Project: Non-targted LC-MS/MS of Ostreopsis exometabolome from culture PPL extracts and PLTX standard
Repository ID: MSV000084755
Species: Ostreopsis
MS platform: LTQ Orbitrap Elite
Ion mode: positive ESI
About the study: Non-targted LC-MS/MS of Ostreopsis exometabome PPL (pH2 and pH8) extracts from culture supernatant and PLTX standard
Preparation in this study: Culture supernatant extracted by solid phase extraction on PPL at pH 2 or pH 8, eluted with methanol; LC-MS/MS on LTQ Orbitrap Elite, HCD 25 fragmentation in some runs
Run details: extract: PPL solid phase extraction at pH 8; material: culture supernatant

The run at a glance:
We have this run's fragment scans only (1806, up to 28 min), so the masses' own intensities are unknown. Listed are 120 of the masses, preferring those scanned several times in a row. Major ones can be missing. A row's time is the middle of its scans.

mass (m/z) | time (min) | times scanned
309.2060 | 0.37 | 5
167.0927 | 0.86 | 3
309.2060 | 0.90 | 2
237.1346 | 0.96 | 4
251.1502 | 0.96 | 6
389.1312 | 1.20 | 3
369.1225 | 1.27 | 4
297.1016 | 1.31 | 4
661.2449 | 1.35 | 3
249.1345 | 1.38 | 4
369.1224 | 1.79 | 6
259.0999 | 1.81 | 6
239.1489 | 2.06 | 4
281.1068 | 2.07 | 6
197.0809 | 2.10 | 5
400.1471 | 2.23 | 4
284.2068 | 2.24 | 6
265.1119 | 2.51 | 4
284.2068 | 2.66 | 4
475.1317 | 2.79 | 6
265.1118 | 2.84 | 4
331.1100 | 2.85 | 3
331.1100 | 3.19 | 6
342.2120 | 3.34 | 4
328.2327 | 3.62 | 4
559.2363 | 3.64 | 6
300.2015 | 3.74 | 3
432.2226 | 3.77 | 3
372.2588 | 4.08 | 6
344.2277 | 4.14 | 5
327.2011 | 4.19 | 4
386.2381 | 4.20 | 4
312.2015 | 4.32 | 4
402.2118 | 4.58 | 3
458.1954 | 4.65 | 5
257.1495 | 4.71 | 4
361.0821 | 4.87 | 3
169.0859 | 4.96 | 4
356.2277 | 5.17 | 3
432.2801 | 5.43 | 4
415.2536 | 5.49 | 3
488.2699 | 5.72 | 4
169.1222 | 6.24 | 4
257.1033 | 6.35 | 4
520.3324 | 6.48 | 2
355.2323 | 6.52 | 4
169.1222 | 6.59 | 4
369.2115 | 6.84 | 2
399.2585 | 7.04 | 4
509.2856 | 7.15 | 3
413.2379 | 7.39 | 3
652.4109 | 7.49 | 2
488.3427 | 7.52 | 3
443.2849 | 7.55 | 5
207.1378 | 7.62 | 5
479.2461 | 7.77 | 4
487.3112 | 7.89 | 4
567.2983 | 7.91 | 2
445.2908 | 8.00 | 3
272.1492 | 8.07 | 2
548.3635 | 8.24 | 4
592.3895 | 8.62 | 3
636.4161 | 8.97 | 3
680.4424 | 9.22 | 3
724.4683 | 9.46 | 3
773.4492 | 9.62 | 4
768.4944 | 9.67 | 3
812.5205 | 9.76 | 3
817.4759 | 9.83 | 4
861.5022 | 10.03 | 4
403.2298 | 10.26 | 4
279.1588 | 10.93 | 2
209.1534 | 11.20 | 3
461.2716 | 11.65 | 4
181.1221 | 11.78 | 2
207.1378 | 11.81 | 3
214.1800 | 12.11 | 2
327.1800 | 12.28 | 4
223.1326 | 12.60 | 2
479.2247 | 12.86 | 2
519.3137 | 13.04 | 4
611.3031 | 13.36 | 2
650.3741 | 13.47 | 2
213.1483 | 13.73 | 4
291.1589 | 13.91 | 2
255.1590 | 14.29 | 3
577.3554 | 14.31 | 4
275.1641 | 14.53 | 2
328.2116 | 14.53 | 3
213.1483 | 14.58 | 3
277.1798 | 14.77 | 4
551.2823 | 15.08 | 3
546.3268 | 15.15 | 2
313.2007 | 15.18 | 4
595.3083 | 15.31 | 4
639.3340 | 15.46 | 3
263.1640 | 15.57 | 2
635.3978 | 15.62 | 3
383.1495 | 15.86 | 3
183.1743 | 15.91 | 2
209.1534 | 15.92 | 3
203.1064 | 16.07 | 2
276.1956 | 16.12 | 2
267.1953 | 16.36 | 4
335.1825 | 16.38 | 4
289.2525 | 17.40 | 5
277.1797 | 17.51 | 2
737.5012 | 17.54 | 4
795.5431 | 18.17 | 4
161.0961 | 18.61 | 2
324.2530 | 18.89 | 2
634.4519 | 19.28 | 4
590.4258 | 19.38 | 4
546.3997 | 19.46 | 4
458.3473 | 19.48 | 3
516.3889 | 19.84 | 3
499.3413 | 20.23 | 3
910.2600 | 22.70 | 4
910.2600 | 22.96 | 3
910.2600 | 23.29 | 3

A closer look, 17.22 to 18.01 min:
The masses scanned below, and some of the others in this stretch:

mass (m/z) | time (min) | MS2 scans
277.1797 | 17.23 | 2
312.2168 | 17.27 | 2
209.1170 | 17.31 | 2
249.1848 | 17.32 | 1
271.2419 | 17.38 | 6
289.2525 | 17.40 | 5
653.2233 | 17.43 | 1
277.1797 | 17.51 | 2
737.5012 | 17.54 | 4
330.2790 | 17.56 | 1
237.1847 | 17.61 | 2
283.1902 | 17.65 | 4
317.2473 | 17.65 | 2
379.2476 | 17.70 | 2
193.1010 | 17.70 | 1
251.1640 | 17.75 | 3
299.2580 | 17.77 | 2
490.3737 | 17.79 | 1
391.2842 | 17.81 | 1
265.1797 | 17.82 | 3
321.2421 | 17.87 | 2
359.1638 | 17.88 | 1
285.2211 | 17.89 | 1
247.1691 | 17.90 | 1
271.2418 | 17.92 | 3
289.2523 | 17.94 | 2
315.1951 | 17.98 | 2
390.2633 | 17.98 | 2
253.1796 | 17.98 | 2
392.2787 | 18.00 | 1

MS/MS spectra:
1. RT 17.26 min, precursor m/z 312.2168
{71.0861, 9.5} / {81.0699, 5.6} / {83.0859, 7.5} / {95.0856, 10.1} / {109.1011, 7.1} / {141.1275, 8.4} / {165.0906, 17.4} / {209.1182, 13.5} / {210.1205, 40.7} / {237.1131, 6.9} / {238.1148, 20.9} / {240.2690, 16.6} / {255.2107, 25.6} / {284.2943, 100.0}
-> Likely formula C17H26O4 ([M+NH4]+, ion C17H30NO4+).

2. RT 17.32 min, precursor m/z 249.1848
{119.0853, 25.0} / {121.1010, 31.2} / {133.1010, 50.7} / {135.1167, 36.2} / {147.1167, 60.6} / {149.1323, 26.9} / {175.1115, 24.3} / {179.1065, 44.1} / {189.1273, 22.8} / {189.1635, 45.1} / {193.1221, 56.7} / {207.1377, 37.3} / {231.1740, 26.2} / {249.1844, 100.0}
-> Composition C16H25O2+; not identified further. Confidence 1.00.
Peaks:
- 119.0853: C9H11+
- 121.1010: C9H13+
- 133.1010: C10H13+
- 135.1167: C10H15+
- 147.1167: C11H15+
- 149.1323: C11H17+
- 175.1115: C12H15O+ (C4H10O lost)
- 179.1065: C11H15O2+ (C5H10 lost)
- 189.1273: C13H17O+ (C3H8O lost)
- 189.1635: C14H21+ (C2H4O2 lost)
- 193.1221: C12H17O2+ (C4H8 lost)
- 207.1377: C13H19O2+ (C3H6 lost)
- 231.1740: C16H23O+ (H2O lost)
- 249.1844: C16H25O2+ (precursor)

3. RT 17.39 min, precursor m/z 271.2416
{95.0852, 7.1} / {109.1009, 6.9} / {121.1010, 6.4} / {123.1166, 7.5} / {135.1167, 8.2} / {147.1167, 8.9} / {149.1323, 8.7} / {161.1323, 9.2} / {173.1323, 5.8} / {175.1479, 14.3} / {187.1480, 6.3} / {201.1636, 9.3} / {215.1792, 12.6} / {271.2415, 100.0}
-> Composition C20H31+; not identified further. Confidence 1.00.
Peaks:
- 95.0852: C7H11+
- 109.1009: C8H13+
- 121.1010: C9H13+
- 123.1166: C9H15+
- 135.1167: C10H15+
- 147.1167: C11H15+
- 149.1323: C11H17+
- 161.1323: C12H17+
- 173.1323: C13H17+ (C7H14 lost)
- 175.1479: C13H19+ (C7H12 lost)
- 187.1480: C14H19+ (C6H12 lost)
- 201.1636: C15H21+ (C5H10 lost)
- 215.1792: C16H23+ (C4H8 lost)
- 271.2415: C20H31+ (precursor)

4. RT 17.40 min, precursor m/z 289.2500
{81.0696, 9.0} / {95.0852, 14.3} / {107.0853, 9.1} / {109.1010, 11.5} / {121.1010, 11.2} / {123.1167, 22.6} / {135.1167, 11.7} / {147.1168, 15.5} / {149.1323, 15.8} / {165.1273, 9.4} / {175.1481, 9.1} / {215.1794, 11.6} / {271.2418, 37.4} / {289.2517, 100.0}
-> Ion formula probably C20H33O+. Confidence 0.80.
Peaks:
- 81.0696: C6H9+
- 95.0852: C7H11+
- 107.0853: C8H11+
- 109.1010: C8H13+
- 121.1010: C9H13+
- 123.1167: C9H15+
- 135.1167: C10H15+
- 147.1168: C11H15+
- 149.1323: C11H17+
- 165.1273: C11H17O+
- 175.1481: C13H19+
- 215.1794: C16H23+ (C4H10O lost)
- 271.2418: C20H31+ (H2O lost)
- 289.2517: C20H33O+ (precursor)

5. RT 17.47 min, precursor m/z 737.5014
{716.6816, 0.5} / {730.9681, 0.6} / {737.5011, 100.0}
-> Composition C36H74NaO13+; not identified further. Another ion of the same compound would help confirm this.

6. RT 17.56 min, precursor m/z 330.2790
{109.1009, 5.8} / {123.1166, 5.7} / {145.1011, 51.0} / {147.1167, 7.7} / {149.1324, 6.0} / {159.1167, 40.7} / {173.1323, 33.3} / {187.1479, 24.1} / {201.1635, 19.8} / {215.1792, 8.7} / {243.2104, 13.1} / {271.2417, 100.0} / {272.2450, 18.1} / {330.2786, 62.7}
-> Composition C22H36NO+; not identified further. Confidence 0.95.
Peaks:
- 109.1009: C8H13+
- 123.1166: C9H15+
- 145.1011: C11H13+
- 147.1167: C11H15+
- 149.1324: C11H17+
- 159.1167: C12H15+
- 173.1323: C13H17+
- 187.1479: C14H19+
- 201.1635: C15H21+
- 215.1792: C16H23+
- 243.2104: C18H27+ (C4H9NO lost)
- 271.2417: C20H31+ (C2H5NO lost)
- 330.2786: C22H36NO+ (precursor)

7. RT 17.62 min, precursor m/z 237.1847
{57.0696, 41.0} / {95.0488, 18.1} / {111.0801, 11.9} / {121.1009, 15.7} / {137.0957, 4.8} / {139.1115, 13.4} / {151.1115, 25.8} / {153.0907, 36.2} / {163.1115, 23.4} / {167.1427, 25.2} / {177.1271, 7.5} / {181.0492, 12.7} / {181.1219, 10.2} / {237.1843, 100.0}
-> Likely formula C15H24O2 ([M+H]+, ion C15H25O2+). Confidence 0.86.
Peaks:
- 57.0696: C4H9+
- 95.0488: C6H7O+
- 111.0801: C7H11O+
- 121.1009: C9H13+
- 137.0957: C9H13O+
- 139.1115: C9H15O+ (C6H10O lost)
- 151.1115: C10H15O+ (C5H10O lost)
- 153.0907: C9H13O2+ (C6H12 lost)
- 163.1115: C11H15O+ (C4H10O lost)
- 167.1427: C11H19O+ (C4H6O lost)
- 177.1271: C12H17O+ (C3H8O lost)
- 181.1219: C11H17O2+ (C4H8 lost)
- 237.1843: C15H25O2+ (precursor)

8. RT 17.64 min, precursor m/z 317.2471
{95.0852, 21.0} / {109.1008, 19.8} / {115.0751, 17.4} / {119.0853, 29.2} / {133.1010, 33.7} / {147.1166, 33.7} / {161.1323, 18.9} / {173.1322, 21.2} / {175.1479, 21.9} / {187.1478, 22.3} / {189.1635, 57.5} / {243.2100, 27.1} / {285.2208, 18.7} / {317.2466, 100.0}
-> Composition C21H33O2+; not identified further. Confidence 1.00.
Peaks:
- 95.0852: C7H11+
- 109.1008: C8H13+
- 115.0751: C6H11O2+
- 119.0853: C9H11+
- 133.1010: C10H13+
- 147.1166: C11H15+
- 161.1323: C12H17+
- 173.1322: C13H17+
- 175.1479: C13H19+
- 187.1478: C14H19+
- 189.1635: C14H21+
- 243.2100: C18H27+ (C3H6O2 lost)
- 285.2208: C20H29O+ (CH4O lost)
- 317.2466: C21H33O2+ (precursor)

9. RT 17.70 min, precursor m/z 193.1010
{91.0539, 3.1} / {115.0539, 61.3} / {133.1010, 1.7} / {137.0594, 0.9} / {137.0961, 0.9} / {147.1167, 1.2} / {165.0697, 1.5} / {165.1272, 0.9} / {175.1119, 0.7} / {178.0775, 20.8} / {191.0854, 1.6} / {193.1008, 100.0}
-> Composition C15H13+; not identified further. Confidence 1.00.
Peaks:
- 91.0539: C7H7+
- 115.0539: C9H7+ (C6H6 lost)
- 178.0775: C14H10+•
- 193.1008: C15H13+ (precursor)

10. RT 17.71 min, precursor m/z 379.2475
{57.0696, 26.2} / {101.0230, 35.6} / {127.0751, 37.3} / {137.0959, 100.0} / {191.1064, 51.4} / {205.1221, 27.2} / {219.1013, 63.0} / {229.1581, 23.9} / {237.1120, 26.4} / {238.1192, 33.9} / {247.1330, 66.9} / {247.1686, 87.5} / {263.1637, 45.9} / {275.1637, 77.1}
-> Likely formula C22H34O5 ([M+H]+, ion C22H35O5+). Confidence 0.82.
Peaks:
- 57.0696: C4H9+
- 101.0230: C4H5O3+
- 127.0751: C7H11O2+
- 137.0959: C9H13O+
- 191.1064: C12H15O2+
- 205.1221: C13H17O2+
- 219.1013: C13H15O3+
- 229.1581: C16H21O+
- 237.1120: C13H17O4+
- 238.1192: C13H18O4+•
- 247.1330: C15H19O3+
- 247.1686: C16H23O2+
- 263.1637: C16H23O3+
- 275.1637: C17H23O3+

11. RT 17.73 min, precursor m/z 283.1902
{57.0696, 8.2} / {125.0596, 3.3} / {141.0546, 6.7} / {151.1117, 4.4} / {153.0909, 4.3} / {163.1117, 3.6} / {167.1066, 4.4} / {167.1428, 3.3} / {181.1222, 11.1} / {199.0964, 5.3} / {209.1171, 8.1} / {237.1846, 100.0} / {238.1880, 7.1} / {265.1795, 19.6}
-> Likely formula C16H26O4 ([M+H]+, ion C16H27O4+). Confidence 0.99.
Peaks:
- 57.0696: C4H9+
- 141.0546: C7H9O3+
- 151.1117: C10H15O+
- 153.0909: C9H13O2+
- 167.1066: C10H15O2+
- 181.1222: C11H17O2+
- 199.0964: C10H15O4+ (C6H12 lost)
- 209.1171: C12H17O3+ (C4H10O lost)
- 237.1846: C15H25O2+ (CH2O2 lost)
- 265.1795: C16H25O3+ (H2O lost)

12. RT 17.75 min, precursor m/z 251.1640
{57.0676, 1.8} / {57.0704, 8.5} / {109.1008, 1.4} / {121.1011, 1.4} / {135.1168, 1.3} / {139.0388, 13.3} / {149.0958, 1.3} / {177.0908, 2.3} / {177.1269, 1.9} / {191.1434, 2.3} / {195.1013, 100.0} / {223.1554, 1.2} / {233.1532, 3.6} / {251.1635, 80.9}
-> Composition C15H23O3+; not identified further. Confidence 1.00. Class: Benzene and substituted derivatives.
Peaks:
- 57.0704: C4H9+
- 139.0388: C7H7O3+
- 195.1013: C11H15O3+ (C4H8 lost)
- 251.1635: C15H23O3+ (precursor)

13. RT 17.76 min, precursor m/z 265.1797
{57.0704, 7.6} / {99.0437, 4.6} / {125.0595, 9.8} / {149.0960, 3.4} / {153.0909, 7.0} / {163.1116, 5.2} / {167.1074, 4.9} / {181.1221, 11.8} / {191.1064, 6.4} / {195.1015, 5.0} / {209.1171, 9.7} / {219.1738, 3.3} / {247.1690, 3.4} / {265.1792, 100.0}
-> Composition C16H25O3+; not identified further. Confidence 1.00.
Peaks:
- 57.0704: C4H9+
- 99.0437: C5H7O2+
- 125.0595: C7H9O2+
- 149.0960: C10H13O+
- 153.0909: C9H13O2+
- 163.1116: C11H15O+
- 167.1074: C10H15O2+ (C6H10O lost)
- 181.1221: C11H17O2+ (C5H8O lost)
- 191.1064: C12H15O2+ (C4H10O lost)
- 195.1015: C11H15O3+ (C5H10 lost)
- 209.1171: C12H17O3+ (C4H8 lost)
- 219.1738: C15H23O+ (CH2O2 lost)
- 247.1690: C16H23O2+ (H2O lost)
- 265.1792: C16H25O3+ (precursor)

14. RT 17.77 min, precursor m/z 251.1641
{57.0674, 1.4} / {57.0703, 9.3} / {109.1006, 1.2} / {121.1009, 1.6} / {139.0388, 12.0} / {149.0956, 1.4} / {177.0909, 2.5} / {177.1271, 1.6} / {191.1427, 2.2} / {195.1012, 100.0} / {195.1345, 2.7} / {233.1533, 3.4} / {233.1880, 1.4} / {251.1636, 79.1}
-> Composition C15H23O3+; not identified further. Confidence 1.00. Class: Benzene and substituted derivatives.
Peaks:
- 57.0703: C4H9+
- 139.0388: C7H7O3+
- 195.1012: C11H15O3+ (C4H8 lost)
- 251.1636: C15H23O3+ (precursor)

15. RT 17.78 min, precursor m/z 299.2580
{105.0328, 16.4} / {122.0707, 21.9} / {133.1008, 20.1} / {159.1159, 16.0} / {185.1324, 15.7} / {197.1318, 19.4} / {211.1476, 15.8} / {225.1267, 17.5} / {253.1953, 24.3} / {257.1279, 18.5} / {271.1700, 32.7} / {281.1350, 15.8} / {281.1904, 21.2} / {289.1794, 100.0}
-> Ion formula probably C18H35O3+.

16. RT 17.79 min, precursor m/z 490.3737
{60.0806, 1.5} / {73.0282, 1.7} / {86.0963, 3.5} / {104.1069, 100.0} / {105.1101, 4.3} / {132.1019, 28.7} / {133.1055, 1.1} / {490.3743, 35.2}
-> [M+H]+ of C26H51NO7; probably LDGCC 16:0, CCCCCCCCCCCCCCCC(=O)OCC(O)COC(OCC[N+](C)(C)C)C(=O)[O-] or a near isomer. Confidence 0.84.
Peaks:
- 104.1069: C5H14NO+
- 132.1019: C6H14NO2+
- 490.3743: C26H52NO7+ (precursor)

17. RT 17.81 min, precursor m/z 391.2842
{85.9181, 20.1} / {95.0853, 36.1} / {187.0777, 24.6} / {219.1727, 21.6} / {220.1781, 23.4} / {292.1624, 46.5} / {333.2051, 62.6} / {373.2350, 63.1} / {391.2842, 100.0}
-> Composition C24H39O4+; not identified further. A better scan would help confirm this.

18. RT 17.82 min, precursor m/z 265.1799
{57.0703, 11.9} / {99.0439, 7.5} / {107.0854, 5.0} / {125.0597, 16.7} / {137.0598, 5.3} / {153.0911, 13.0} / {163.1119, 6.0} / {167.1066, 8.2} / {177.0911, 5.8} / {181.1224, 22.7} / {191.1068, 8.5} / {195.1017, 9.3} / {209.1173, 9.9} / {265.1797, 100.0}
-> Composition C16H25O3+; not identified further. Confidence 1.00.
Peaks:
- 57.0703: C4H9+
- 99.0439: C5H7O2+
- 107.0854: C8H11+
- 125.0597: C7H9O2+
- 137.0598: C8H9O2+
- 153.0911: C9H13O2+
- 163.1119: C11H15O+
- 167.1066: C10H15O2+ (C6H10O lost)
- 177.0911: C11H13O2+ (C5H12O lost)
- 181.1224: C11H17O2+ (C5H8O lost)
- 191.1068: C12H15O2+ (C4H10O lost)
- 195.1017: C11H15O3+ (C5H10 lost)
- 209.1173: C12H17O3+ (C4H8 lost)
- 265.1797: C16H25O3+ (precursor)

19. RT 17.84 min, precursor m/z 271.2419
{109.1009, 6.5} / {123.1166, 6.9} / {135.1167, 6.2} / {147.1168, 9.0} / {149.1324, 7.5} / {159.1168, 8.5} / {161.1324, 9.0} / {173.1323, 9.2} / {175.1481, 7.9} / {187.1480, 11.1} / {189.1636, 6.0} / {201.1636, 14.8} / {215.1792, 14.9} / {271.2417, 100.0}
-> Composition C20H31+; not identified further. Confidence 1.00.
Peaks:
- 109.1009: C8H13+
- 123.1166: C9H15+
- 135.1167: C10H15+
- 147.1168: C11H15+
- 149.1324: C11H17+
- 159.1168: C12H15+
- 161.1324: C12H17+
- 173.1323: C13H17+ (C7H14 lost)
- 175.1481: C13H19+ (C7H12 lost)
- 187.1480: C14H19+ (C6H12 lost)
- 189.1636: C14H21+ (C6H10 lost)
- 201.1636: C15H21+ (C5H10 lost)
- 215.1792: C16H23+ (C4H8 lost)
- 271.2417: C20H31+ (precursor)

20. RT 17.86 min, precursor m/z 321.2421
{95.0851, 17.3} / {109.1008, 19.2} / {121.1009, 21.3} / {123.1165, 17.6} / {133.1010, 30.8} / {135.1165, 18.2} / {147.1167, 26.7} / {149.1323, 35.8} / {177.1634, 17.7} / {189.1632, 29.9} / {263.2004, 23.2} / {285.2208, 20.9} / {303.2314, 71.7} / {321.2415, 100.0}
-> Composition C20H33O3+; not identified further. Confidence 1.00.
Peaks:
- 95.0851: C7H11+
- 109.1008: C8H13+
- 121.1009: C9H13+
- 123.1165: C9H15+
- 133.1010: C10H13+
- 135.1165: C10H15+
- 147.1167: C11H15+
- 149.1323: C11H17+
- 177.1634: C13H21+
- 189.1632: C14H21+
- 263.2004: C17H27O2+ (C3H6O lost)
- 285.2208: C20H29O+ (2 H2O lost)
- 303.2314: C20H31O2+ (H2O lost)
- 321.2415: C20H33O3+ (precursor)

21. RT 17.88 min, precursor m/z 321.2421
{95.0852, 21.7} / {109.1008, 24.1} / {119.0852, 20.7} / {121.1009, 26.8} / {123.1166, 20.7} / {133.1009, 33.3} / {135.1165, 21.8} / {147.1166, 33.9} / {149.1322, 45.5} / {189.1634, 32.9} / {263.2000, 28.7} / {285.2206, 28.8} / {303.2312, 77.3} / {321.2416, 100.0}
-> Composition C20H33O3+; not identified further. Confidence 1.00.
Peaks:
- 95.0852: C7H11+
- 109.1008: C8H13+
- 119.0852: C9H11+
- 121.1009: C9H13+
- 123.1166: C9H15+
- 133.1009: C10H13+
- 135.1165: C10H15+
- 147.1166: C11H15+
- 149.1322: C11H17+
- 189.1634: C14H21+
- 263.2000: C17H27O2+ (C3H6O lost)
- 285.2206: C20H29O+ (2 H2O lost)
- 303.2312: C20H31O2+ (H2O lost)
- 321.2416: C20H33O3+ (precursor)

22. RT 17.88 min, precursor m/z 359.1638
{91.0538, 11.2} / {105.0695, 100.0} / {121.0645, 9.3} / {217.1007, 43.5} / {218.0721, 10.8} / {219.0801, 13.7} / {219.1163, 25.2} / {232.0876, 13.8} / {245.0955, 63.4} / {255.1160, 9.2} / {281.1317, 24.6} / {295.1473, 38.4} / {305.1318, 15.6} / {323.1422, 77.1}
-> Composition C24H23O3+; not identified further. Confidence 0.98.
Peaks:
- 91.0538: C7H7+
- 105.0695: C8H9+
- 121.0645: C8H9O+
- 217.1007: C17H13+
- 218.0721: C16H10O+•
- 219.0801: C16H11O+
- 219.1163: C17H15+
- 232.0876: C17H12O+•
- 245.0955: C18H13O+
- 255.1160: C20H15+
- 281.1317: C22H17+ (C2H6O3 lost)
- 295.1473: C23H19+ (CH2O2 + H2O lost)
- 305.1318: C24H17+ (3 H2O lost)
- 323.1422: C24H19O+ (2 H2O lost)

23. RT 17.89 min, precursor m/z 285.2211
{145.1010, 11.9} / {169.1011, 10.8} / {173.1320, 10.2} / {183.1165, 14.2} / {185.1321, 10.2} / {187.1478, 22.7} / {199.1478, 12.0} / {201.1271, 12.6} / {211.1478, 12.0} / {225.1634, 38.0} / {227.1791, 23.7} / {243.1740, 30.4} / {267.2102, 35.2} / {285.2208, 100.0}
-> Composition C20H29O+; not identified further. Confidence 1.00.
Peaks:
- 145.1010: C11H13+
- 169.1011: C13H13+
- 173.1320: C13H17+
- 183.1165: C14H15+
- 185.1321: C14H17+
- 187.1478: C14H19+ (C6H10O lost)
- 199.1478: C15H19+ (C5H10O lost)
- 201.1271: C14H17O+ (C6H12 lost)
- 211.1478: C16H19+ (C4H10O lost)
- 225.1634: C17H21+ (C3H8O lost)
- 227.1791: C17H23+ (C3H6O lost)
- 243.1740: C17H23O+ (C3H6 lost)
- 267.2102: C20H27+ (H2O lost)
- 285.2208: C20H29O+ (precursor)

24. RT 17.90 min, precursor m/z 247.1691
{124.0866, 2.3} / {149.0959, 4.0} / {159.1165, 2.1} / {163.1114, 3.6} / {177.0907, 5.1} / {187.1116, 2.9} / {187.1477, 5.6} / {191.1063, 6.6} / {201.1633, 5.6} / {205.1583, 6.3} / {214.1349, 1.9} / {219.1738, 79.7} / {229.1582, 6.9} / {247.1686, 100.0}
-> Composition C16H23O2+; not identified further. Confidence 0.99.
Peaks:
- 149.0959: C10H13O+ (C6H10O lost)
- 163.1114: C11H15O+ (C5H8O lost)
- 177.0907: C11H13O2+ (C5H10 lost)
- 187.1477: C14H19+ (C2H4O2 lost)
- 191.1063: C12H15O2+ (C4H8 lost)
- 201.1633: C15H21+ (CH2O2 lost)
- 205.1583: C14H21O+ (C2H2O lost)
- 219.1738: C15H23O+ (CO lost)
- 229.1582: C16H21O+ (H2O lost)
- 247.1686: C16H23O2+ (precursor)

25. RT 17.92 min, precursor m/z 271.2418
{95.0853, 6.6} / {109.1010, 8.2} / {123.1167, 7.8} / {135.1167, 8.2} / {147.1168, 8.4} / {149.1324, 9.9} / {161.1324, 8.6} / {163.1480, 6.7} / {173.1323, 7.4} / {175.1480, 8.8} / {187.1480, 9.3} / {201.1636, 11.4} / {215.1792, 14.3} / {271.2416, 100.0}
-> Composition C20H31+; not identified further. Confidence 1.00.
Peaks:
- 95.0853: C7H11+
- 109.1010: C8H13+
- 123.1167: C9H15+
- 135.1167: C10H15+
- 147.1168: C11H15+
- 149.1324: C11H17+
- 161.1324: C12H17+
- 163.1480: C12H19+
- 173.1323: C13H17+ (C7H14 lost)
- 175.1480: C13H19+ (C7H12 lost)
- 187.1480: C14H19+ (C6H12 lost)
- 201.1636: C15H21+ (C5H10 lost)
- 215.1792: C16H23+ (C4H8 lost)
- 271.2416: C20H31+ (precursor)

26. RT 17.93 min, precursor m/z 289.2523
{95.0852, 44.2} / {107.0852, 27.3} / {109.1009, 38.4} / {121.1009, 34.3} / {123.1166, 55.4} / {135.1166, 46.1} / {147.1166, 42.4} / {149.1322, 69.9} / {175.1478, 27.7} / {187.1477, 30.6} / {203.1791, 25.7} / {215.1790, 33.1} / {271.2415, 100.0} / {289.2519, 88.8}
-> Likely formula C20H32O ([M+H]+, ion C20H33O+). Confidence 0.70. Class: Prenol lipids.
Peaks:
- 95.0852: C7H11+
- 107.0852: C8H11+
- 109.1009: C8H13+
- 121.1009: C9H13+
- 123.1166: C9H15+
- 135.1166: C10H15+
- 147.1166: C11H15+
- 149.1322: C11H17+
- 175.1478: C13H19+
- 187.1477: C14H19+
- 203.1791: C15H23+ (C5H10O lost)
- 215.1790: C16H23+ (C4H10O lost)
- 271.2415: C20H31+ (H2O lost)
- 289.2519: C20H33O+ (precursor)

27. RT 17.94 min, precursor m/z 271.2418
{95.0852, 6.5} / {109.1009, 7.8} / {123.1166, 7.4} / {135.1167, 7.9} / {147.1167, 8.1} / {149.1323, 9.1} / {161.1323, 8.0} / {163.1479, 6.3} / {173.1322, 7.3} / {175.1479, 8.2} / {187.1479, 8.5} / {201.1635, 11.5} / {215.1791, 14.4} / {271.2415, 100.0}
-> Composition C20H31+; not identified further. Confidence 1.00.
Peaks:
- 95.0852: C7H11+
- 109.1009: C8H13+
- 123.1166: C9H15+
- 135.1167: C10H15+
- 147.1167: C11H15+
- 149.1323: C11H17+
- 161.1323: C12H17+
- 163.1479: C12H19+
- 173.1322: C13H17+ (C7H14 lost)
- 175.1479: C13H19+ (C7H12 lost)
- 187.1479: C14H19+ (C6H12 lost)
- 201.1635: C15H21+ (C5H10 lost)
- 215.1791: C16H23+ (C4H8 lost)
- 271.2415: C20H31+ (precursor)

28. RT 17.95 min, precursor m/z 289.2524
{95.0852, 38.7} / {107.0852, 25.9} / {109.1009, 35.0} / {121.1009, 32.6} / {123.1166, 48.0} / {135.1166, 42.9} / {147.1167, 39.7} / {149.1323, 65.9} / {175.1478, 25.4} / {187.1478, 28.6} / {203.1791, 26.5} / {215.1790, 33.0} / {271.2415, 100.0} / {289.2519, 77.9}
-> Likely formula C20H32O ([M+H]+, ion C20H33O+). Confidence 0.70. Class: Prenol lipids.
Peaks:
- 95.0852: C7H11+
- 107.0852: C8H11+
- 109.1009: C8H13+
- 121.1009: C9H13+
- 123.1166: C9H15+
- 135.1166: C10H15+
- 147.1167: C11H15+
- 149.1323: C11H17+
- 175.1478: C13H19+
- 187.1478: C14H19+
- 203.1791: C15H23+ (C5H10O lost)
- 215.1790: C16H23+ (C4H10O lost)
- 271.2415: C20H31+ (H2O lost)
- 289.2519: C20H33O+ (precursor)

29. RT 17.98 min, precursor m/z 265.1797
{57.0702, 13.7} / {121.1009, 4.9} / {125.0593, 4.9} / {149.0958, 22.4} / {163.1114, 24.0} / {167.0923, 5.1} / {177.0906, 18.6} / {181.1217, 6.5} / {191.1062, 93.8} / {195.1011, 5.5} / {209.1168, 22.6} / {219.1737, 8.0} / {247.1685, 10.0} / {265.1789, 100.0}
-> Composition C16H25O3+; not identified further. Confidence 0.98.
Peaks:
- 57.0702: C4H9+
- 121.1009: C9H13+
- 125.0593: C7H9O2+
- 149.0958: C10H13O+
- 163.1114: C11H15O+
- 177.0906: C11H13O2+ (C5H12O lost)
- 181.1217: C11H17O2+ (C5H8O lost)
- 191.1062: C12H15O2+ (C4H10O lost)
- 195.1011: C11H15O3+ (C5H10 lost)
- 209.1168: C12H17O3+ (C4H8 lost)
- 219.1737: C15H23O+ (CH2O2 lost)
- 247.1685: C16H23O2+ (H2O lost)
- 265.1789: C16H25O3+ (precursor)

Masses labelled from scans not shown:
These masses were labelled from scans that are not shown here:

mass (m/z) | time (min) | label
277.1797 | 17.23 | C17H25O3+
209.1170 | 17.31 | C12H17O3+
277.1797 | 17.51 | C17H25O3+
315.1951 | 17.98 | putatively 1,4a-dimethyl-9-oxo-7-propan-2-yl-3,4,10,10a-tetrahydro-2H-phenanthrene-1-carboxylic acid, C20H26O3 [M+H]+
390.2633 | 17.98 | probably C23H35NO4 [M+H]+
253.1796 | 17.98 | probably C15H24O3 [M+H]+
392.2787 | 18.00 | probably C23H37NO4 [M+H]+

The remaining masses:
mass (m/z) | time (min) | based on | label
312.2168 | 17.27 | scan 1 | probably C17H26O4 [M+NH4]+
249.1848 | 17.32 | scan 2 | C16H25O2+
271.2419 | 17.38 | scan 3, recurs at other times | C20H31+ (perhaps background, or a peak's tail)
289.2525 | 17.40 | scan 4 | tentatively C20H33O+
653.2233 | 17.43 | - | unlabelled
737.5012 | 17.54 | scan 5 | probably C36H74NaO13+
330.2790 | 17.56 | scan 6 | C22H36NO+
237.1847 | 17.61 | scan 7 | probably C15H24O2 [M+H]+
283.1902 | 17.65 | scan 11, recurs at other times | probably C16H26O4 [M+H]+ (perhaps background, or a peak's tail)
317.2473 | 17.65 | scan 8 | C21H33O2+
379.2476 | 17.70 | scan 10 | probably C22H34O5 [M+H]+
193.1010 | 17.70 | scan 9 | C15H13+
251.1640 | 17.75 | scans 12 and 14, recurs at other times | C15H23O3+ (perhaps background, or a peak's tail)
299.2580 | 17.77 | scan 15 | tentatively C18H35O3+
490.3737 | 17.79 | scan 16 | likely LDGCC 16:0 or an isomer, C26H51NO7 [M+H]+
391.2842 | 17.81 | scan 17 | probably C24H39O4+
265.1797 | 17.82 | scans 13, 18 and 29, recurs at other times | C16H25O3+ (perhaps background, or a peak's tail)
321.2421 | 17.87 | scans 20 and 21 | C20H33O3+
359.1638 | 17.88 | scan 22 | C24H23O3+
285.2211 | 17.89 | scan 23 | C20H29O+
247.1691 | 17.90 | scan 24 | C16H23O2+
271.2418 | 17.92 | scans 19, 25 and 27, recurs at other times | C20H31+ (perhaps background, or a peak's tail)
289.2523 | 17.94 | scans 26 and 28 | probably C20H32O [M+H]+